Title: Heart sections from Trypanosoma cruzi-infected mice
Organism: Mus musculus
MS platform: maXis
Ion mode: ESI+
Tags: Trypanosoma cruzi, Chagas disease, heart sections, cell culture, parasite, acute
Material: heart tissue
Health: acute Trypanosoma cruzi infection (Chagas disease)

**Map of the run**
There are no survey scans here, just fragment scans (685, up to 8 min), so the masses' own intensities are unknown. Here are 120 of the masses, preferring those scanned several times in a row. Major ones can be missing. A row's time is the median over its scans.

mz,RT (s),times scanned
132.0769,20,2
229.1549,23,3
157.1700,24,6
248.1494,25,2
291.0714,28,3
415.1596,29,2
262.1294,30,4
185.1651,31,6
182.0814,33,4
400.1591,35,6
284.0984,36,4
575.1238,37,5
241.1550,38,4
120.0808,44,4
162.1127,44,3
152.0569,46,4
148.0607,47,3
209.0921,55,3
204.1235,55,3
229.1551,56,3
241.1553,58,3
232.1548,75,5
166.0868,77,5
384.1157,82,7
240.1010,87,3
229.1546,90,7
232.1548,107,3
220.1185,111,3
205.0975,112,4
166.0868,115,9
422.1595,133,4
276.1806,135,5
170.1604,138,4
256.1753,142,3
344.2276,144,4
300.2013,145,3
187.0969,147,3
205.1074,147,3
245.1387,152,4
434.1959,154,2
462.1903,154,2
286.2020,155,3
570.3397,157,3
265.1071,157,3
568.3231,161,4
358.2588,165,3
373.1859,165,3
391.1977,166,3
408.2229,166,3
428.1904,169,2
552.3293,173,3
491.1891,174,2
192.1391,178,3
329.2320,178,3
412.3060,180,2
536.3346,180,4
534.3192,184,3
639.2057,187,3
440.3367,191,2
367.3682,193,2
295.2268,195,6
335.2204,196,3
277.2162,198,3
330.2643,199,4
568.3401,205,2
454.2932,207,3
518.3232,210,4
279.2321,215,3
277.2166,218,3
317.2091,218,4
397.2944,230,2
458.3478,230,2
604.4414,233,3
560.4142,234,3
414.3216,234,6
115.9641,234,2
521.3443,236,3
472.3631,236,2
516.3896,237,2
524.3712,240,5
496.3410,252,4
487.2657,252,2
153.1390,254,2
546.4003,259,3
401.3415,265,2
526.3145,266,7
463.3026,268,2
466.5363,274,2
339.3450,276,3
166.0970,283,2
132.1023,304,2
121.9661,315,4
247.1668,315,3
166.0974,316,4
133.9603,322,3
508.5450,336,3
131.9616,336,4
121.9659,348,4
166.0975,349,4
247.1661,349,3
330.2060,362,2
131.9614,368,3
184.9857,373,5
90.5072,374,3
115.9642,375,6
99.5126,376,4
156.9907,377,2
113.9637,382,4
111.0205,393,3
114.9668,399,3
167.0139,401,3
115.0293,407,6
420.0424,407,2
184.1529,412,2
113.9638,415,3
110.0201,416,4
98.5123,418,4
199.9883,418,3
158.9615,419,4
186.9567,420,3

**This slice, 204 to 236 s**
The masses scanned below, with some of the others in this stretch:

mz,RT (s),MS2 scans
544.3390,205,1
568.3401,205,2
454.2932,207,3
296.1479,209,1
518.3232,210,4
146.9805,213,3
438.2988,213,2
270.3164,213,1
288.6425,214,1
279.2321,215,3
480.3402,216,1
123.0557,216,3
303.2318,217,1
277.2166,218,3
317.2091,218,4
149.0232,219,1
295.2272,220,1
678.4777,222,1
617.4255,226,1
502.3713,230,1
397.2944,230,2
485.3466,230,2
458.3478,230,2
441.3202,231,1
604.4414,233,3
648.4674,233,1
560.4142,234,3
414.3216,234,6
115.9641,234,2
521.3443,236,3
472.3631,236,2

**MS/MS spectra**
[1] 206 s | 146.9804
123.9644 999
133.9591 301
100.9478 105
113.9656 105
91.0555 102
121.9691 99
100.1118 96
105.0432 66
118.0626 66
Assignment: Likely inorganic or metal-containing ion.

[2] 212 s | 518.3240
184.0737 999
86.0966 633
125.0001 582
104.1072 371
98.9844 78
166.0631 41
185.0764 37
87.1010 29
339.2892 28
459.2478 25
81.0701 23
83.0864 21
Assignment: C26H49NO7P+; most likely C26H48NO7P as [M+H]+. No structure assigned. Class: Glycerophospholipids.
Assigned peaks:
86.0966: C5H12N+
98.9844: H4O4P+
104.1072: C5H14NO+
125.0001: C2H6O4P+

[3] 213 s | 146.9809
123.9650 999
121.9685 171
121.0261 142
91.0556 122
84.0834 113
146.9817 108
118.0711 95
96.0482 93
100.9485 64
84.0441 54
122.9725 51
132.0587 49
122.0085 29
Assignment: Likely inorganic or metal-containing ion. A better scan would help confirm this.

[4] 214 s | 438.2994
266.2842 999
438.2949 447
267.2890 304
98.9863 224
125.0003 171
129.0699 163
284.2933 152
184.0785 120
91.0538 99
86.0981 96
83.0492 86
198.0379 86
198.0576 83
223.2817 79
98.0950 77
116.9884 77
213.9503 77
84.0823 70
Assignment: Tentative composition C21H45NO6P+.
Assigned peaks:
83.0492: C5H7O+
91.0538: C7H7+
98.0950: C6H12N+
125.0003: C2H6O4P+
129.0699: C10H9+
266.2842: C18H36N+
284.2933: C18H38NO+
438.2949: precursor

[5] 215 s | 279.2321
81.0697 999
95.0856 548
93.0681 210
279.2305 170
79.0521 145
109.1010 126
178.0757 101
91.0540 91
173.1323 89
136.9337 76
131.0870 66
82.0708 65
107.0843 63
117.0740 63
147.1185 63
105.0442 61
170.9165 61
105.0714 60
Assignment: A weak lead: FA 18:3, C18H30O2, [M+H]+. A better scan would help confirm this.
Assigned peaks:
81.0697: C6H9+
91.0540: C7H7+
93.0681: C7H9+
95.0856: C7H11+
107.0843: C8H11+
109.1010: C8H13+
279.2305: precursor

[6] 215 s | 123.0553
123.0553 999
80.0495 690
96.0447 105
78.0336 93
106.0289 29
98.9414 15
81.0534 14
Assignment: [M+H]+ of C6H6N2O, probably Nicotinamide, NC(=O)c1cccnc1. Class: Pyridines and derivatives.
Possible structures for C6H6N2O [M+H]+ (probability):
Nicotinamide, NC(=O)c1cccnc1 (0.90)
other (0.10)
Assigned peaks:
78.0336: C5H4N+ loss of CH3NO
80.0495: C5H6N+ loss of HNCO
96.0447: C5H6NO+ loss of HCN
106.0289: C6H4NO+ loss of NH3
123.0553: precursor

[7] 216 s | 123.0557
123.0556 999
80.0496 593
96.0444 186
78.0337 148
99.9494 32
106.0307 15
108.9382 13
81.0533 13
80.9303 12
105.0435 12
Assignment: [M+H]+ of C6H6N2O, probably Nicotinamide, NC(=O)c1cccnc1. Class: Pyridines and derivatives.
Possible structures for C6H6N2O [M+H]+ (probability):
Nicotinamide, NC(=O)c1cccnc1 (0.89)
other (0.11)
Assigned peaks:
78.0337: C5H4N+ loss of CH3NO
80.0496: C5H6N+ loss of HNCO
96.0444: C5H6NO+ loss of HCN
123.0556: precursor

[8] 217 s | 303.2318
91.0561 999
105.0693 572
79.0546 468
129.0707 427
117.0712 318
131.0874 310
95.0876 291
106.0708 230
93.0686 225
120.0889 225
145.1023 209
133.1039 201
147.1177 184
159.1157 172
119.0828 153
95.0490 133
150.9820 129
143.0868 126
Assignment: Ion formula C20H31O2+; adduct and structure open. Much of the strong signal is not assigned to this ion.

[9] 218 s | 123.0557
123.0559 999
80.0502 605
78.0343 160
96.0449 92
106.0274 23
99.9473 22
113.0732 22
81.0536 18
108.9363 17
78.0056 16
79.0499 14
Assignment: [M+H]+ of C6H6N2O, probably Nicotinamide, NC(=O)c1cccnc1.
Possible structures for C6H6N2O [M+H]+ (probability):
Nicotinamide, NC(=O)c1cccnc1 (0.89)
other (0.11)
Assigned peaks:
78.0343: C5H4N+ loss of CH3NO
80.0502: C5H6N+ loss of HNCO
96.0449: C5H6NO+ loss of HCN
123.0559: precursor

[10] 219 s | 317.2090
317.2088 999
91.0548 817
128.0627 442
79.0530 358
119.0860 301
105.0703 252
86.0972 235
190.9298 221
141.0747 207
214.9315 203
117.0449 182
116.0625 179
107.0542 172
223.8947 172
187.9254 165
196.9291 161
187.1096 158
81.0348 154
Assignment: By mass alone: 119.0860 C9H11+, 105.0703 C8H9+, 91.0548 C7H7+, 86.0972 C5H12N+, 81.0348 C5H5O+. Formula: undetermined. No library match.

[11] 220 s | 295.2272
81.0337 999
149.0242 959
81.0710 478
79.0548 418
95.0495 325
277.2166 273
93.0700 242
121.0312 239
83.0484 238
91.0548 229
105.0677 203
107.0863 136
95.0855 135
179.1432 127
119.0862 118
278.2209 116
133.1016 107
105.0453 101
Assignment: Tentative composition C18H31O3+.
Assigned peaks:
79.0548: C6H7+
81.0337: C5H5O+
81.0710: C6H9+
83.0484: C5H7O+
91.0548: C7H7+
93.0700: C7H9+
95.0495: C6H7O+
95.0855: C7H11+
107.0863: C8H11+
119.0862: C9H11+
133.1016: C10H13+
179.1432: C12H19O+
277.2166: C18H29O2+ loss of H2O

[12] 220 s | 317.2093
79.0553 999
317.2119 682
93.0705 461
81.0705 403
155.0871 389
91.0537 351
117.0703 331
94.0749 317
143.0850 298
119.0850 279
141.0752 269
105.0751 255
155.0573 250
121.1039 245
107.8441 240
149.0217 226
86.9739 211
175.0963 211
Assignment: Ion formula C20H29O3+; adduct and structure open. A better scan would help confirm this. Much of the strong signal is not assigned to this ion.

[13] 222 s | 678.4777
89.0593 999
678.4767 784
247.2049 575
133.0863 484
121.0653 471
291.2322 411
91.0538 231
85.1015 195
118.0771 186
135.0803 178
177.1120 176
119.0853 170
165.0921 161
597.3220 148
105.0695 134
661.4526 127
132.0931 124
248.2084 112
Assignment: [M+NH4]+ of C35H64O11; a weak lead is CCCCCCCCCc1ccc(OCCOCCOCCOCCOCCOCCOCCOCCOCCOCCO)cc1 or something close to it.
Possible structures for C35H64O11 [M+NH4]+ (probability):
CCCCCCCCCc1ccc(OCCOCCOCCOCCOCCOCCOCCOCCOCCOCCO)cc1 (0.17)
CCCCCCC(C)(C)c1ccc(OCCOCCOCCOCCOCCOCCOCCOCCOCCOCCO)cc1 (0.14)
CC(C)CC(C)CC(C)c1ccc(OCCOCCOCCOCCOCCOCCOCCOCCOCCOCCO)cc1 (0.06)
other (0.63)
Assigned peaks:
85.1015: C6H13+
89.0593: C4H9O2+
91.0538: C7H7+
105.0695: C8H9+
119.0853: C9H11+
121.0653: C8H9O+
133.0863: C6H13O3+
135.0803: C9H11O+
165.0921: C10H13O2+
177.1120: C8H17O4+
247.2049: C17H27O+
291.2322: C19H31O2+
661.4526: C35H65O11+ loss of NH3
678.4767: precursor

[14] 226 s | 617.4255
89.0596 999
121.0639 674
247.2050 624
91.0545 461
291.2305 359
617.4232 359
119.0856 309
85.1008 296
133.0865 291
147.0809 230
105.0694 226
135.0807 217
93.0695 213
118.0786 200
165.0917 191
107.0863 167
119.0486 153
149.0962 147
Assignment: [M+H]+ of C33H60O10, probably Nonoxynol-9, CCCCCCCCCc1ccc(OCCOCCOCCOCCOCCOCCOCCOCCOCCO)cc1.
Possible structures for C33H60O10 [M+H]+ (probability):
Nonoxynol-9, CCCCCCCCCc1ccc(OCCOCCOCCOCCOCCOCCOCCOCCOCCO)cc1 (0.80)
CCC(C)CCC(CC)c1ccc(OCCOCCOCCOCCOCCOCCOCCOCCOCCO)cc1 (0.06)
CCCCCCCCCc1ccccc1OCCOCCOCCOCCOCCOCCOCCOCCOCCO (0.03)
CCC(C)CC(C)(CC)c1ccc(OCCOCCOCCOCCOCCOCCOCCOCCOCCO)cc1 (0.03)
other (0.08)
Assigned peaks:
85.1008: C6H13+ (*CCCCCC)
89.0596: C4H9O2+ (*CCOCCO)
91.0545: C7H7+ benzyl/tropylium
93.0695: C7H9+
105.0694: C8H9+
107.0863: C8H11+
119.0486: C8H7O+
119.0856: C9H11+
121.0639: C8H9O+
133.0865: C6H13O3+ (*CCOCCOCCO)
135.0807: C9H11O+
147.0809: C10H11O+
149.0962: C10H13O+
165.0917: C10H13O2+
247.2050: C17H27O+ (*CCOc1ccc(CCCCCCCCC)cc1)
291.2305: C19H31O2+ (*CCOCCOc1ccc(CCCCCCCCC)cc1)
617.4232: precursor

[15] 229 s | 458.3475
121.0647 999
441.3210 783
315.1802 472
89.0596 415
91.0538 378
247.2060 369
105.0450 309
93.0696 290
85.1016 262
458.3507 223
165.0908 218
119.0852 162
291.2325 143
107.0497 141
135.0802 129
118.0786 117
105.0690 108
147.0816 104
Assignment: C25H48NO6+; most likely C25H44O6 as [M+NH4]+. No structure assigned. Class: Benzene and substituted derivatives.
Possible structures for C25H44O6 [M+NH4]+ (probability):
CCCCCCC(C)(C)c1ccc(OCCOCCOCCOCCOCCO)cc1 (0.28)
CCCCCCCCCc1ccc(OCCOCCOCCOCCOCCO)cc1 (0.14)
other (0.58)
Assigned peaks:
85.1016: C6H13+
91.0538: C7H7+
93.0696: C7H9+
105.0690: C8H9+
107.0497: C7H7O+
119.0852: C9H11+
121.0647: C8H9O+
135.0802: C9H11O+
147.0816: C10H11O+
165.0908: C10H13O2+
247.2060: C17H27O+
315.1802: C16H27O6+
441.3210: C25H45O6+ loss of NH3
458.3507: precursor

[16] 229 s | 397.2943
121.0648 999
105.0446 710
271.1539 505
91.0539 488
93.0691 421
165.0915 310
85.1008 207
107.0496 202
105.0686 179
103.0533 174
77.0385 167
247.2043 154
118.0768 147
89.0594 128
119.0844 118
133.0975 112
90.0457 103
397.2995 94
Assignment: Tentative composition C23H41O5+. Another ion of the same compound would help confirm this.
Assigned peaks:
77.0385: C6H5+
85.1008: C6H13+
91.0539: C7H7+
93.0691: C7H9+
103.0533: C8H7+
105.0686: C8H9+
119.0844: C9H11+
121.0648: C8H9O+
165.0915: C10H13O2+
247.2043: C17H27O+
271.1539: C14H23O5+

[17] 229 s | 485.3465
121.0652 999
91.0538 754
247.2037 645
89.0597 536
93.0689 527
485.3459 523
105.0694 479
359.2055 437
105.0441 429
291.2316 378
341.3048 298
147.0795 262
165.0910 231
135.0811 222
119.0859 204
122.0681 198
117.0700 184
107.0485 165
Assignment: By mass alone: 119.0859 C9H11+, 117.0700 C9H9+, 89.0597 C4H9O2+. Formula: undetermined. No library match.

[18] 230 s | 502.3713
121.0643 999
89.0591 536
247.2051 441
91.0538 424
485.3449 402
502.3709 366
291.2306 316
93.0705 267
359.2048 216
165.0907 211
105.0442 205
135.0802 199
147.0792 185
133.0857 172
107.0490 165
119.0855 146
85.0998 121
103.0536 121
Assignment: Losses from the precursor: NH3 to 485.3449. By mass alone: 119.0855 C9H11+, 93.0705 C7H9+, 89.0591 C4H9O2+, 85.0998 C6H13+. Ranked ion formulas (unconfirmed): C27H52NO7+, score 0.48. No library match.

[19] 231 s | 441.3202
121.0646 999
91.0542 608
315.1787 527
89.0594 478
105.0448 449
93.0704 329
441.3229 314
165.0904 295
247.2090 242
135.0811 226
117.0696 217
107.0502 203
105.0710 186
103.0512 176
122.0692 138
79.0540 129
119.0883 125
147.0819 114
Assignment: Elutes with scan 15, and the two masses fit one molecule, C25H44O6, as [M+NH4]+ there and [M+H]+ here. That would make the ion C25H45O6+.
Assigned peaks:
79.0540: C6H7+
91.0542: C7H7+
93.0704: C7H9+
105.0710: C8H9+
107.0502: C7H7O+
117.0696: C9H9+
121.0646: C8H9O+
135.0811: C9H11O+
165.0904: C10H13O2+
315.1787: C16H27O6+
441.3229: precursor

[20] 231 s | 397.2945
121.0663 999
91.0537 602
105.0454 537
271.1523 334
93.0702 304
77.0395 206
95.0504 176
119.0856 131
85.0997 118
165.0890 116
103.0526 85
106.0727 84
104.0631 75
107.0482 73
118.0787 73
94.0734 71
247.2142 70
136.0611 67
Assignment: By mass alone: 119.0856 C9H11+, 95.0504 C6H7O+, 93.0702 C7H9+, 85.0997 C6H13+. Formula: undetermined. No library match.

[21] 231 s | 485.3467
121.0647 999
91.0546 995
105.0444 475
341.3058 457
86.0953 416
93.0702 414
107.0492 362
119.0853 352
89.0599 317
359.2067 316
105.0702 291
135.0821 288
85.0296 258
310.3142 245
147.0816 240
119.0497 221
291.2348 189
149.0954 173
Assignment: By mass alone: 105.0702 C8H9+, 93.0702 C7H9+, 91.0546 C7H7+, 89.0599 C4H9O2+, 86.0953 C5H12N+, 85.0296 C4H5O2+. Formula: undetermined. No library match.

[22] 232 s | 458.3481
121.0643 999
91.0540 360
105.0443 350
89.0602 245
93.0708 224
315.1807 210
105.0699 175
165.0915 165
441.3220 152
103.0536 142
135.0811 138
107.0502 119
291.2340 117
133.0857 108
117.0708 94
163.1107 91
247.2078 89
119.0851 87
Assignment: C25H48NO6+; most likely C25H44O6 as [M+NH4]+. No structure assigned. Class: Benzene and substituted derivatives. A better scan would help confirm this.
Possible structures for C25H44O6 [M+NH4]+ (probability):
CCCCCCC(C)(C)c1ccc(OCCOCCOCCOCCOCCO)cc1 (0.26)
CCCCCCCCCc1ccc(OCCOCCOCCOCCOCCO)cc1 (0.13)
other (0.61)
Assigned peaks:
91.0540: C7H7+
93.0708: C7H9+
103.0536: C8H7+
105.0699: C8H9+
107.0502: C7H7O+
117.0708: C9H9+
119.0851: C9H11+
121.0643: C8H9O+
135.0811: C9H11O+
163.1107: C11H15O+
165.0915: C10H13O2+
315.1807: C16H27O6+
441.3220: C25H45O6+ loss of NH3

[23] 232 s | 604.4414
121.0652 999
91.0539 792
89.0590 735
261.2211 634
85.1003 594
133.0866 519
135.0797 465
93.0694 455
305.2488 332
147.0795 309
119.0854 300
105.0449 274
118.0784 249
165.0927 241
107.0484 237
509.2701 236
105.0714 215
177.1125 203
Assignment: Tentative composition C32H62NO9+.
Possible structures for C32H58O9 [M+NH4]+ (probability):
CCCCCCCCCCOCCOCCOCCOCCOCCOCCOCCOCCOc1ccccc1 (0.21)
other (0.79)
Assigned peaks:
85.1003: C6H13+
91.0539: C7H7+
93.0694: C7H9+
107.0484: C7H7O+
119.0854: C9H11+
121.0652: C8H9O+
135.0797: C9H11O+
147.0795: C10H11O+
261.2211: C18H29O+
305.2488: C20H33O2+

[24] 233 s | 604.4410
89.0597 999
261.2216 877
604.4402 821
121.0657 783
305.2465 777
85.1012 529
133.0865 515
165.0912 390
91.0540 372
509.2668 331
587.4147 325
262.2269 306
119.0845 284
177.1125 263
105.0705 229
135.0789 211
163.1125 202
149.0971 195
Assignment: C32H62NO9+; most likely C32H58O9 as [M+NH4]+. No structure assigned.
Assigned peaks:
85.1012: C6H13+
91.0540: C7H7+
105.0705: C8H9+
119.0845: C9H11+
121.0657: C8H9O+
135.0789: C9H11O+
149.0971: C10H13O+
163.1125: C11H15O+
165.0912: C10H13O2+
261.2216: C18H29O+
305.2465: C20H33O2+
587.4147: C32H59O9+ loss of NH3
604.4402: precursor

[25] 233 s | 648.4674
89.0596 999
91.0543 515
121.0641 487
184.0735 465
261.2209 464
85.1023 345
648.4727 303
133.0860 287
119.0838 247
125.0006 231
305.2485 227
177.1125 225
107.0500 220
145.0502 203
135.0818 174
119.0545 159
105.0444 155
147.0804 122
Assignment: By mass alone: 91.0543 C7H7+, 89.0596 C4H9O2+, 85.1023 C6H13+. Formula: undetermined. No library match.

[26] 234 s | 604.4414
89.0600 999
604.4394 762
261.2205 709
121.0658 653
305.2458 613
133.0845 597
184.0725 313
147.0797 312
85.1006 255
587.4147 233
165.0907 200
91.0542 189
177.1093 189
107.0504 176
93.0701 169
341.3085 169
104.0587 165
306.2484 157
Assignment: Losses from the precursor: NH3 to 587.4147. By mass alone: 93.0701 C7H9+, 91.0542 C7H7+, 89.0600 C4H9O2+, 85.1006 C6H13+. Formula: undetermined. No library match. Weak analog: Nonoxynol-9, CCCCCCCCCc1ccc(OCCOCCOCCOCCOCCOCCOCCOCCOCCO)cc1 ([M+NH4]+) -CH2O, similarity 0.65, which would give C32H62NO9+.

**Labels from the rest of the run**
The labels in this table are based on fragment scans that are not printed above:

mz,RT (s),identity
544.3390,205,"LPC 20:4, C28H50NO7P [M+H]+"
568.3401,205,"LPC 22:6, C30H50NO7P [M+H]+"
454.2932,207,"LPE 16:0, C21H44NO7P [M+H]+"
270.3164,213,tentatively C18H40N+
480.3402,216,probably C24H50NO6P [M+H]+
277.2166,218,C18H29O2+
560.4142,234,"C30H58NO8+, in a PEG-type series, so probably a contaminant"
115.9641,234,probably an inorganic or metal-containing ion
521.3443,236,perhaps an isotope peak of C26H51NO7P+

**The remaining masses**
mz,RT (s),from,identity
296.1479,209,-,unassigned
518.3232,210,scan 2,probably C26H48NO7P [M+H]+
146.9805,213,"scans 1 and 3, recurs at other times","probably an inorganic or metal-containing ion (perhaps background, or a peak's tail)"
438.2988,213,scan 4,tentatively C21H45NO6P+
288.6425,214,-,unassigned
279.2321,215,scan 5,"tentatively FA 18:3, C18H30O2 [M+H]+"
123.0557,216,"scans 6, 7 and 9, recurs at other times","likely Nicotinamide, C6H6N2O [M+H]+ (perhaps background, or a peak's tail)"
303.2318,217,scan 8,probably C20H31O2+ (the spectrum may be mixed)
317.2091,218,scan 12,probably C20H29O3+ (the spectrum may be mixed)
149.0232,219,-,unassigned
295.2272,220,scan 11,tentatively C18H31O3+
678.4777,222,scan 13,"tentatively CCCCCCCCCc1ccc(OCCOCCOCCOCCOCCOCCOCCOCCOCCOCCO)cc1 or an isomer, C35H64O11 [M+NH4]+, usually a lab contaminant"
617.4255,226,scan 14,"likely Nonoxynol-9, C33H60O10 [M+H]+, usually a lab contaminant"
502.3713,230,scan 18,unassigned
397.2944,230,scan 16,tentatively C23H41O5+
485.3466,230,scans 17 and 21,unassigned
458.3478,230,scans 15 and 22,probably C25H44O6 [M+NH4]+
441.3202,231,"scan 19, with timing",probably [M+H]+ of the molecule that gives 458.3478 (C25H44O6)
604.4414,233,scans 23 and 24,"probably C32H58O9 [M+NH4]+, in a PEG-type series, so probably a contaminant"
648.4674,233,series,"probably a PEG-type polymer or detergent, one of a series with steps of C2H4O"
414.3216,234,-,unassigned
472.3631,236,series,"probably a PEG-type polymer or detergent, one of a series with steps of C2H4O"

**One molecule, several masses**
- At 230 s, 2 masses probably come from one molecule, C25H44O6: 458.3478 [M+NH4]+ and 441.3202 [M+H]+.